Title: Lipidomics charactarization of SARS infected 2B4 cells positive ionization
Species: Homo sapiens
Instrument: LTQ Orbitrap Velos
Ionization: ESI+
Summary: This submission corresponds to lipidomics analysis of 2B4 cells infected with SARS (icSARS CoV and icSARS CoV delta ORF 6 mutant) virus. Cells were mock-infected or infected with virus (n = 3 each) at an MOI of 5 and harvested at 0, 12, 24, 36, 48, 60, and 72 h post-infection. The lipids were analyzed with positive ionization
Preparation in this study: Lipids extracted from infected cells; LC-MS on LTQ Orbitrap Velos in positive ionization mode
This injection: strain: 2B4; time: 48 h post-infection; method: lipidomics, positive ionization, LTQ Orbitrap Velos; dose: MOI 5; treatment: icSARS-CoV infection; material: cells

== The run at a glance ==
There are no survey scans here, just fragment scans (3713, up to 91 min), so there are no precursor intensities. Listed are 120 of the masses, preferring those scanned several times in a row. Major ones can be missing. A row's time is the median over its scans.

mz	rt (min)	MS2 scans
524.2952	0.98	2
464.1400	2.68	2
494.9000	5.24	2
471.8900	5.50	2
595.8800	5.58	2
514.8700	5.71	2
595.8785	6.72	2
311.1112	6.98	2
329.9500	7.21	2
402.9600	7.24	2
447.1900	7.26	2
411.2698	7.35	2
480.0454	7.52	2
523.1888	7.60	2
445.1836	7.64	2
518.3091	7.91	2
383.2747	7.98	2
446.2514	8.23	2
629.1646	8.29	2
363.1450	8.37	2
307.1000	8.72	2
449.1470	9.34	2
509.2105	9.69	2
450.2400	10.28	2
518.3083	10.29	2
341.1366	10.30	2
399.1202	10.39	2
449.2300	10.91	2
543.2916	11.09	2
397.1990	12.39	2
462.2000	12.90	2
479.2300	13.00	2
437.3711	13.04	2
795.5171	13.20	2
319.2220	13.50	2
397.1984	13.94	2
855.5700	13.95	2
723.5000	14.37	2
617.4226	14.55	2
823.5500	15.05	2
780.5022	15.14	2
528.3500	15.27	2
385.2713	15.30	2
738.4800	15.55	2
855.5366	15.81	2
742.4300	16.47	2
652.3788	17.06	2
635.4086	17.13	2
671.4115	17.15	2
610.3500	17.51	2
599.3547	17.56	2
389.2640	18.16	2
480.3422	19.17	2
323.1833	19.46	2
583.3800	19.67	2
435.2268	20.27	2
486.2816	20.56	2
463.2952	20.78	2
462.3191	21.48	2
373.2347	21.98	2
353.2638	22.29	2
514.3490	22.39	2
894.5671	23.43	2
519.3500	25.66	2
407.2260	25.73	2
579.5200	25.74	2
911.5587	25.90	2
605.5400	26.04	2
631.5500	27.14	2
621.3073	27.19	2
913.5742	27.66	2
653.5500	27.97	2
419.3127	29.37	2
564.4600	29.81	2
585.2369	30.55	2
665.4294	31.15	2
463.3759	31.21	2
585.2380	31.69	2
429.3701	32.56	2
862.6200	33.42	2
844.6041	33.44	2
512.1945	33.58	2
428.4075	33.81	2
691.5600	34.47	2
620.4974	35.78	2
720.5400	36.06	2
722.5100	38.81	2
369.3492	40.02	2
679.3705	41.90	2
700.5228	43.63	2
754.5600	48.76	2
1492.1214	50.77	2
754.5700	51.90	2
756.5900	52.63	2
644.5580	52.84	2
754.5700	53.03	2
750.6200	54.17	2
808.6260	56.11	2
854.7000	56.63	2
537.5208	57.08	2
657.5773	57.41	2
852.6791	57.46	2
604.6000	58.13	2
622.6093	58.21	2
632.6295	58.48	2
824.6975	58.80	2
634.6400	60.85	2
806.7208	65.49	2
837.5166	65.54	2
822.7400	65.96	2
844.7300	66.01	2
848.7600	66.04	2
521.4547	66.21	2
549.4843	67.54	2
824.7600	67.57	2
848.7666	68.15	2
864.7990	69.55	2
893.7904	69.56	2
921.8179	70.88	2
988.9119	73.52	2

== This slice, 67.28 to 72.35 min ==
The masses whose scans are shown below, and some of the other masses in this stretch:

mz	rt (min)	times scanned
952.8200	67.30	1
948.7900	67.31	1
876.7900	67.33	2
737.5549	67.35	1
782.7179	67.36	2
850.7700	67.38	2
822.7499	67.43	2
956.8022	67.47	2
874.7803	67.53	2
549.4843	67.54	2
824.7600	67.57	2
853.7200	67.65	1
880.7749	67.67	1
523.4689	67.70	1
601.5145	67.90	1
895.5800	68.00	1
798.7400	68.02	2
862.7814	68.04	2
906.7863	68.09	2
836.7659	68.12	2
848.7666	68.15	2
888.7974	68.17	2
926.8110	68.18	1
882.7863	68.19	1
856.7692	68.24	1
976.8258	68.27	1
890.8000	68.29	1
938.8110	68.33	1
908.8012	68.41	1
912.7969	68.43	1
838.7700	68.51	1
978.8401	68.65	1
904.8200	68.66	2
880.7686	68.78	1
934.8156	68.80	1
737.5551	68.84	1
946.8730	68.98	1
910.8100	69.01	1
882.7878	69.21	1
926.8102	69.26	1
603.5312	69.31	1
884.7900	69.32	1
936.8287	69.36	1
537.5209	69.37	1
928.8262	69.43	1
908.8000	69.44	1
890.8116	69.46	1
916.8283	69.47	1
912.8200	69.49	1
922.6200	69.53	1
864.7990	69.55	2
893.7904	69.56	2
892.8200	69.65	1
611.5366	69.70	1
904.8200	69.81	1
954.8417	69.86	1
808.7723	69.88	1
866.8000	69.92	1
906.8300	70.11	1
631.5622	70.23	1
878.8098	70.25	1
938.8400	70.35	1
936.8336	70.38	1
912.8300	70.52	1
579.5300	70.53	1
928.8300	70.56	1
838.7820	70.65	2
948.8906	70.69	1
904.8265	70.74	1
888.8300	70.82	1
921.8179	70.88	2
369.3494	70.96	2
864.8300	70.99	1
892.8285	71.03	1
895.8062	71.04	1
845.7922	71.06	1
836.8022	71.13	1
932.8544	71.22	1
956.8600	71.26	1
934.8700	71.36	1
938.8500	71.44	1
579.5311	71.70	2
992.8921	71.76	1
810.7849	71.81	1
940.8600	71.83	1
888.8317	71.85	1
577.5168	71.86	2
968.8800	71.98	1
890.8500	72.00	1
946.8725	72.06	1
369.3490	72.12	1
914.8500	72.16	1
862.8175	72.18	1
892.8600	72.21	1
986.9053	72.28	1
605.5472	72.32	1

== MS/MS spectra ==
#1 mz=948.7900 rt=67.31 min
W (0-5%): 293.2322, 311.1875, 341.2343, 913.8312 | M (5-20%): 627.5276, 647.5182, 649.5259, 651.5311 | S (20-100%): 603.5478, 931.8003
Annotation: Tentative composition C61H106NO6+.
Annotated peaks:
  m/z 649.5259 C39H71NO6+•
  m/z 603.5478 C43H71O+

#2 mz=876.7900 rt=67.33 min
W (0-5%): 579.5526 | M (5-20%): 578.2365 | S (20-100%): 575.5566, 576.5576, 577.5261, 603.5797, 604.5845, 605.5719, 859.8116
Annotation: Tentative composition C55H104NO6+. The selected precursor is its M+2 isotope peak.

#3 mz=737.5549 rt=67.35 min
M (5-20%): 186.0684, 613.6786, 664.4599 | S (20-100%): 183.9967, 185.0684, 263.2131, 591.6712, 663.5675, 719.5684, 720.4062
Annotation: Tentative composition C42H78N2O6P+. A better scan would help confirm this.

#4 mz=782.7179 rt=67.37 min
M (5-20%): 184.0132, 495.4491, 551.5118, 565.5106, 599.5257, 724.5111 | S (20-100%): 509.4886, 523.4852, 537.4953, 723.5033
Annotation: Tentative composition C48H96NO6+.

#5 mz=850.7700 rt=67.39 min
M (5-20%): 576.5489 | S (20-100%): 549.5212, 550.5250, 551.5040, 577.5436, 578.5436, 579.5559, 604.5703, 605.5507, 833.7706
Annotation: Tentative composition C53H102NO6+. The selected precursor is its M+2 isotope peak.

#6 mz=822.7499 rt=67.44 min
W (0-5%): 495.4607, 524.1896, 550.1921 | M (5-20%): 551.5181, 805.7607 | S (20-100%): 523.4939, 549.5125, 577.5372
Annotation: Tentative composition C51H100NO6+.

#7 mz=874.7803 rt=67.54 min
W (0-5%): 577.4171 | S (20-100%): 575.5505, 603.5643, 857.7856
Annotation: Tentative composition C55H104NO6+. A better scan would help confirm this.

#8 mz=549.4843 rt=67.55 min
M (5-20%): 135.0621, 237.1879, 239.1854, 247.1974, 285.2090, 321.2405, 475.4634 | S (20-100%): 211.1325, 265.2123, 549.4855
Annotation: Tentative composition C35H65O4+. A better scan would help confirm this.

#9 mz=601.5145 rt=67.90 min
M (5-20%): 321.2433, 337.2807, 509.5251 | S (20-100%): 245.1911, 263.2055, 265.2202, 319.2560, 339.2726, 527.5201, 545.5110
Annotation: Tentative composition C39H69O4+. A better scan would help confirm this. Some main peaks are unassigned, so the spectrum may be mixed.

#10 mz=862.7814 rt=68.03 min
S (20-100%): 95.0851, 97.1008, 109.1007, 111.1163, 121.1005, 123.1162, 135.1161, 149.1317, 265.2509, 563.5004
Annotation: Lipid: TG 51:2 (C54H100O6, [M+NH4]+). Only the total of carbons and double bonds is known.
Annotated peaks:
  m/z 563.5004 C36H67O4+
  m/z 265.2509 C18H33O+
  m/z 149.1317 C11H17+
  m/z 135.1161 C10H15+
  m/z 123.1162 C9H15+
  m/z 121.1005 C9H13+
  m/z 111.1163 C8H15+
  m/z 109.1007 C8H13+
  m/z 97.1008 C7H13+
  m/z 95.0851 C7H11+

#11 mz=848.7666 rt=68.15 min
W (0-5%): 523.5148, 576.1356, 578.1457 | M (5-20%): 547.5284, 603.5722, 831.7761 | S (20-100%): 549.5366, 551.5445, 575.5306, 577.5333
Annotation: Composition C53H102NO6+; not identified further. A better scan would help confirm this.

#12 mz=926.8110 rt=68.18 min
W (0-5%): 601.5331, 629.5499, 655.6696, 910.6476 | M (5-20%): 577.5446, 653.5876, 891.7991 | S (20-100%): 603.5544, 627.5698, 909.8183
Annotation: Tentative composition C59H108NO6+. A better scan would help confirm this.

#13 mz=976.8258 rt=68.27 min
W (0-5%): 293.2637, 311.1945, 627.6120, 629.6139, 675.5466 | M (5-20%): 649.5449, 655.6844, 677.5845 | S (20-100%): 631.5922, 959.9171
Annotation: Tentative composition C63H110NO6+.

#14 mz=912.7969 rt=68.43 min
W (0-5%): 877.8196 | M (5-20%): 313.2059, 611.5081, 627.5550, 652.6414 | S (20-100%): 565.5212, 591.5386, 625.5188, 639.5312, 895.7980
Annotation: Composition C58H106NO6+; not identified further. Class: Glycerolipids.
Annotated peaks:
  m/z 895.7980 C58H105NO5+•
  m/z 639.5312 C42H71O4+
  m/z 625.5188 C41H69O4+
  m/z 565.5212 C39H67NO+•

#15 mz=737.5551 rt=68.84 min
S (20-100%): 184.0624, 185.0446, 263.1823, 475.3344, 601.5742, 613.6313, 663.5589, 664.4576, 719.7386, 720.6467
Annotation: Tentative composition C42H78N2O6P+. A better scan would help confirm this.

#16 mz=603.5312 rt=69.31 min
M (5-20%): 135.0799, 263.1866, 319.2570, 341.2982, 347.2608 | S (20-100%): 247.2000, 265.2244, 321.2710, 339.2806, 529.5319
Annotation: Tentative composition C39H71O4+. Some main peaks are unassigned, so the spectrum may be mixed.

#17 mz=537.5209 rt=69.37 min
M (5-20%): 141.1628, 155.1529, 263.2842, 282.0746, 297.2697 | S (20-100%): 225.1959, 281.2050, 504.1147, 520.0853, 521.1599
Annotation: Fragments with one fitting formula: 155.1529 C9H19N2+, 141.1628 C10H21+.

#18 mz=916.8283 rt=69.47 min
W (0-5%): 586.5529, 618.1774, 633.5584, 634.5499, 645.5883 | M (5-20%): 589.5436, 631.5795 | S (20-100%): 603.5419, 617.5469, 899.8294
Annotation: Composition C58H110NO6+; not identified further. Class: Glycerolipids.
Annotated peaks:
  m/z 899.8294 C58H109NO5+•
  m/z 617.5469 C40H73O4+

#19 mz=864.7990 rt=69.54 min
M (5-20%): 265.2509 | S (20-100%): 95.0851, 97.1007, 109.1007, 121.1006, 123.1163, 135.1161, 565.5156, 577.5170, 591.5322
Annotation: Level 3: TG 51:1 | C54H102O6 | [M+NH4]+. Only the total of carbons and double bonds is known.
Annotated peaks:
  m/z 591.5322 C38H71O4+
  m/z 577.5170 C37H69O4+
  m/z 565.5156 C36H69O4+
  m/z 265.2509 C18H33O+
  m/z 135.1161 C10H15+
  m/z 123.1163 C9H15+
  m/z 121.1006 C9H13+
  m/z 109.1007 C8H13+
  m/z 97.1007 C7H13+
  m/z 95.0851 C7H11+

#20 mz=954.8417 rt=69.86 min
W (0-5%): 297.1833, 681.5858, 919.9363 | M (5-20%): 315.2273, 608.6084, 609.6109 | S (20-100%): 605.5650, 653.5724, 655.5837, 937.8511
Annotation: Tentative composition C61H112NO6+.

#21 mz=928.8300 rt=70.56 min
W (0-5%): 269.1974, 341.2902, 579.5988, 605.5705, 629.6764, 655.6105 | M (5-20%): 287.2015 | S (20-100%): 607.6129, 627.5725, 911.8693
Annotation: Tentative composition C59H110NO6+.
Annotated peaks:
  m/z 607.6129 C44H79+

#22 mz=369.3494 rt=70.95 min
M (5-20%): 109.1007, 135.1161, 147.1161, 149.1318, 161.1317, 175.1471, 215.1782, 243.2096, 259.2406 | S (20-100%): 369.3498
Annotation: Composition C27H45+; not identified further. Class: Steroids and steroid derivatives.
Annotated peaks:
  m/z 369.3498 C27H45+ precursor
  m/z 259.2406 C19H31+ loss of C8H14
  m/z 243.2096 C18H27+ loss of C9H18
  m/z 215.1782 C16H23+ loss of C11H22
  m/z 175.1471 C13H19+ loss of C14H26
  m/z 161.1317 C12H17+
  m/z 149.1318 C11H17+
  m/z 147.1161 C11H15+
  m/z 135.1161 C10H15+
  m/z 109.1007 C8H13+

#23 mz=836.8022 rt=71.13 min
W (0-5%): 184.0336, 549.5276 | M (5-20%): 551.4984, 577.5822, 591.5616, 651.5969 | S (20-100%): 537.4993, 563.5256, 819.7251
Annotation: Composition C53H106NO5+; not identified further. Class: Glycerolipids.
Annotated peaks:
  m/z 551.4984 C35H67O4+

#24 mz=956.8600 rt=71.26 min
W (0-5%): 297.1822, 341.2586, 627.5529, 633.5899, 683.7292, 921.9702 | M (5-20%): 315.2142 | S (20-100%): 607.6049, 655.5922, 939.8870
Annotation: Tentative composition C61H114NO6+. A better scan would help confirm this.

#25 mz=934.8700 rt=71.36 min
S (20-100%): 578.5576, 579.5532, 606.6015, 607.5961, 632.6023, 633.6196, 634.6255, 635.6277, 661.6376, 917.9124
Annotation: Tentative composition C59H116NO6+. A better scan would help confirm this.

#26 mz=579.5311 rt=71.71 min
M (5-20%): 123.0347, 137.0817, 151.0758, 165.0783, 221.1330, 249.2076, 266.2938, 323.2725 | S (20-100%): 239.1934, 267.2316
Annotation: Composition C37H71O4+; not identified further. A better scan would help confirm this.

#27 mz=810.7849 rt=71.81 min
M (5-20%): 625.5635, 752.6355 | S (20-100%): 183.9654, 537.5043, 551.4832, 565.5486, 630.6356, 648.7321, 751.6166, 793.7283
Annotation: Tentative composition C51H104NO5+. Some main peaks are unassigned, so the spectrum may be mixed.

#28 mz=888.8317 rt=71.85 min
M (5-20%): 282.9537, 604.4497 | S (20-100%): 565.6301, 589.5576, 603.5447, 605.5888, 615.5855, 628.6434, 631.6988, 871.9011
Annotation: Tentative composition C57H110NO5+. A better scan would help confirm this.

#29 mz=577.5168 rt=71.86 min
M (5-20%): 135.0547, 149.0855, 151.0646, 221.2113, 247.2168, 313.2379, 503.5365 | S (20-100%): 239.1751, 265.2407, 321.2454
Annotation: Composition C37H69O4+; not identified further. A better scan would help confirm this.

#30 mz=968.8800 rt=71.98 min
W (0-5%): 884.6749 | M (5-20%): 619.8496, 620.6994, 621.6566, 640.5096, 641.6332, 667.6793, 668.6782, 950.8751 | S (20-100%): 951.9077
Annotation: Tentative composition C59H118NO8+. Some main peaks are unassigned, so the spectrum may be mixed.

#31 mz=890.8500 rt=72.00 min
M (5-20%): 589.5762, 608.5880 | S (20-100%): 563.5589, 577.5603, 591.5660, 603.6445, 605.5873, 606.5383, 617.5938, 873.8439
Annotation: Tentative composition C57H112NO5+.
Annotated peaks:
  m/z 591.5660 C39H75O3+

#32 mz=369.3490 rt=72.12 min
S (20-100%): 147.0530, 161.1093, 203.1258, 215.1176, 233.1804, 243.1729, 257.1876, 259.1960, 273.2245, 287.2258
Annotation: Composition C27H45+; not identified further. A better scan would help confirm this. Some main peaks are unassigned, so the spectrum may be mixed.

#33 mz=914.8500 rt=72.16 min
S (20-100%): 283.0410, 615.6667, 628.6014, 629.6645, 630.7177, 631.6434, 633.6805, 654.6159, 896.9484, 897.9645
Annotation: Tentative composition C59H112NO5+. This ion alone may not settle the call.

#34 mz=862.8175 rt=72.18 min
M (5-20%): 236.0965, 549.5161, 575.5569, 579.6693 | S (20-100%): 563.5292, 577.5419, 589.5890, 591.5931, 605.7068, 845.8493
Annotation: Tentative composition C55H108NO5+.

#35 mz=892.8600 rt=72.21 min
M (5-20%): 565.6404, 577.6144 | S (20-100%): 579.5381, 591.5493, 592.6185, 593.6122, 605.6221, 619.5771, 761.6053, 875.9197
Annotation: Tentative composition C57H114NO5+. A better scan would help confirm this.

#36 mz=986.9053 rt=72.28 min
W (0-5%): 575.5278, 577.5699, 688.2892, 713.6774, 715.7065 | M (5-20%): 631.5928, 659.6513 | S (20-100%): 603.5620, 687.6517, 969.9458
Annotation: Composition C63H120NO6+; not identified further. Class: Glycerolipids. A better scan would help confirm this.
Annotated peaks:
  m/z 687.6517 C45H85NO3+•

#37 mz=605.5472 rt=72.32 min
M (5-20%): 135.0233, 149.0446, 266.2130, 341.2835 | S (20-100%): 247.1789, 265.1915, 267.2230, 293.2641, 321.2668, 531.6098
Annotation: Composition C39H73O4+; not identified further. A better scan would help confirm this.

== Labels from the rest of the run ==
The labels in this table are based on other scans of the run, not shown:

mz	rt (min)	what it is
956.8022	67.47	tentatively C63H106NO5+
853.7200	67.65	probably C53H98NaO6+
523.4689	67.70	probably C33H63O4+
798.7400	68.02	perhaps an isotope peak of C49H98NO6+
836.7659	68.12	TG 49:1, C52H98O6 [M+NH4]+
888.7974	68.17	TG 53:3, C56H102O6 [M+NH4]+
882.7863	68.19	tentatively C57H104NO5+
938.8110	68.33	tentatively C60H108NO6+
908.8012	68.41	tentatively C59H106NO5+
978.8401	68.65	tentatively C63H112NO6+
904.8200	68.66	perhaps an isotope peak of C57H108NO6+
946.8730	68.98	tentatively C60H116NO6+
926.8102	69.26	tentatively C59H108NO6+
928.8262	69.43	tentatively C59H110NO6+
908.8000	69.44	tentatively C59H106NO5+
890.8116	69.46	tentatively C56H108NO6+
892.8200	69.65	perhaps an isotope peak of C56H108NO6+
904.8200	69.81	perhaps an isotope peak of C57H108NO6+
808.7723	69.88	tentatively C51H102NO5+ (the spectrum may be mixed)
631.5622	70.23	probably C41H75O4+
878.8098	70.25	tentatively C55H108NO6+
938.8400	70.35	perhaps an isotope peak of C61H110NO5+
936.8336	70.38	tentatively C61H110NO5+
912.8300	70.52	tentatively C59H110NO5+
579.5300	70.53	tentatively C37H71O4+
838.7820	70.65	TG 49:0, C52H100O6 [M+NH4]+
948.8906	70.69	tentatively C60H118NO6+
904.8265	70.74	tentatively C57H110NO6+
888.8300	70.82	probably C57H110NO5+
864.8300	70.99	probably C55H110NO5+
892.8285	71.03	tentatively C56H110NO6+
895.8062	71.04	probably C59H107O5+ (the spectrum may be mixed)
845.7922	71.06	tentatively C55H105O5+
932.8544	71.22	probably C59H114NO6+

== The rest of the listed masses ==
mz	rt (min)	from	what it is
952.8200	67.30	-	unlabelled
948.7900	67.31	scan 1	tentatively C61H106NO6+
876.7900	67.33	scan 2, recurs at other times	perhaps an isotope peak of C55H104NO6+ (perhaps background, or a peak's tail)
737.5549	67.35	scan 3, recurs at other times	tentatively C42H78N2O6P+ (perhaps background, or a peak's tail)
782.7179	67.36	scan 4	tentatively C48H96NO6+
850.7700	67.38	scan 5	perhaps an isotope peak of C53H102NO6+
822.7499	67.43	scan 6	tentatively C51H100NO6+
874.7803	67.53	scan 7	tentatively C55H104NO6+
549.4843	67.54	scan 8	tentatively C35H65O4+
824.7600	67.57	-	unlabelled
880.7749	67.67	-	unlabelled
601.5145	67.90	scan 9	tentatively C39H69O4+ (the spectrum may be mixed)
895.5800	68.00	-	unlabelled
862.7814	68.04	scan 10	TG 51:2, C54H100O6 [M+NH4]+
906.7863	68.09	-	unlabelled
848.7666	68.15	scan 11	probably C53H102NO6+
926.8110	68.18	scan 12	tentatively C59H108NO6+
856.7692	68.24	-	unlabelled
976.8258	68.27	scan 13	tentatively C63H110NO6+
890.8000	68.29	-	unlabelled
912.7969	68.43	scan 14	C58H106NO6+
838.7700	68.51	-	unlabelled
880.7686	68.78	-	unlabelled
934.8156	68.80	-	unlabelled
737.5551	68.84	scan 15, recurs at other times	tentatively C42H78N2O6P+ (perhaps background, or a peak's tail)
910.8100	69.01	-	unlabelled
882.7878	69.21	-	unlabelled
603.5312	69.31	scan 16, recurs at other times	tentatively C39H71O4+ (the spectrum may be mixed) (perhaps background, or a peak's tail)
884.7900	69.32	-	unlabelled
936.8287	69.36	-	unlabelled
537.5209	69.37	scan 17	unlabelled
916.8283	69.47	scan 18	C58H110NO6+
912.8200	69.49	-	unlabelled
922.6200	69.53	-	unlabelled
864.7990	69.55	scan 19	TG 51:1, C54H102O6 [M+NH4]+
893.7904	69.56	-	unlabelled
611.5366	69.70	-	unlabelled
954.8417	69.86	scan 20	tentatively C61H112NO6+
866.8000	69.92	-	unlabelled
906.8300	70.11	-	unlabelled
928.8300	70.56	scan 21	tentatively C59H110NO6+
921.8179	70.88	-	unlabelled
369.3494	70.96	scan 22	C27H45+
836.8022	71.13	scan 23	C53H106NO5+
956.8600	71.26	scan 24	tentatively C61H114NO6+
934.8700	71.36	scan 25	tentatively C59H116NO6+
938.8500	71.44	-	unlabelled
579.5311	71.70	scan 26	probably C37H71O4+
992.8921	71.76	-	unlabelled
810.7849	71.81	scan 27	tentatively C51H104NO5+ (the spectrum may be mixed)
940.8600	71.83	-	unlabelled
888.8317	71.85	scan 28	tentatively C57H110NO5+
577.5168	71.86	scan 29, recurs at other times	probably C37H69O4+ (perhaps background, or a peak's tail)
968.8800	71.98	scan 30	tentatively C59H118NO8+ (the spectrum may be mixed)
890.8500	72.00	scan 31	tentatively C57H112NO5+
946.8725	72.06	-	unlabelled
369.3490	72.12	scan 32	probably C27H45+ (the spectrum may be mixed)
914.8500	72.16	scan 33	tentatively C59H112NO5+
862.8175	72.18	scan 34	tentatively C55H108NO5+
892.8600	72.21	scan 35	tentatively C57H114NO5+
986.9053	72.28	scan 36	probably C63H120NO6+
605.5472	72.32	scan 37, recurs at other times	probably C39H73O4+ (perhaps background, or a peak's tail)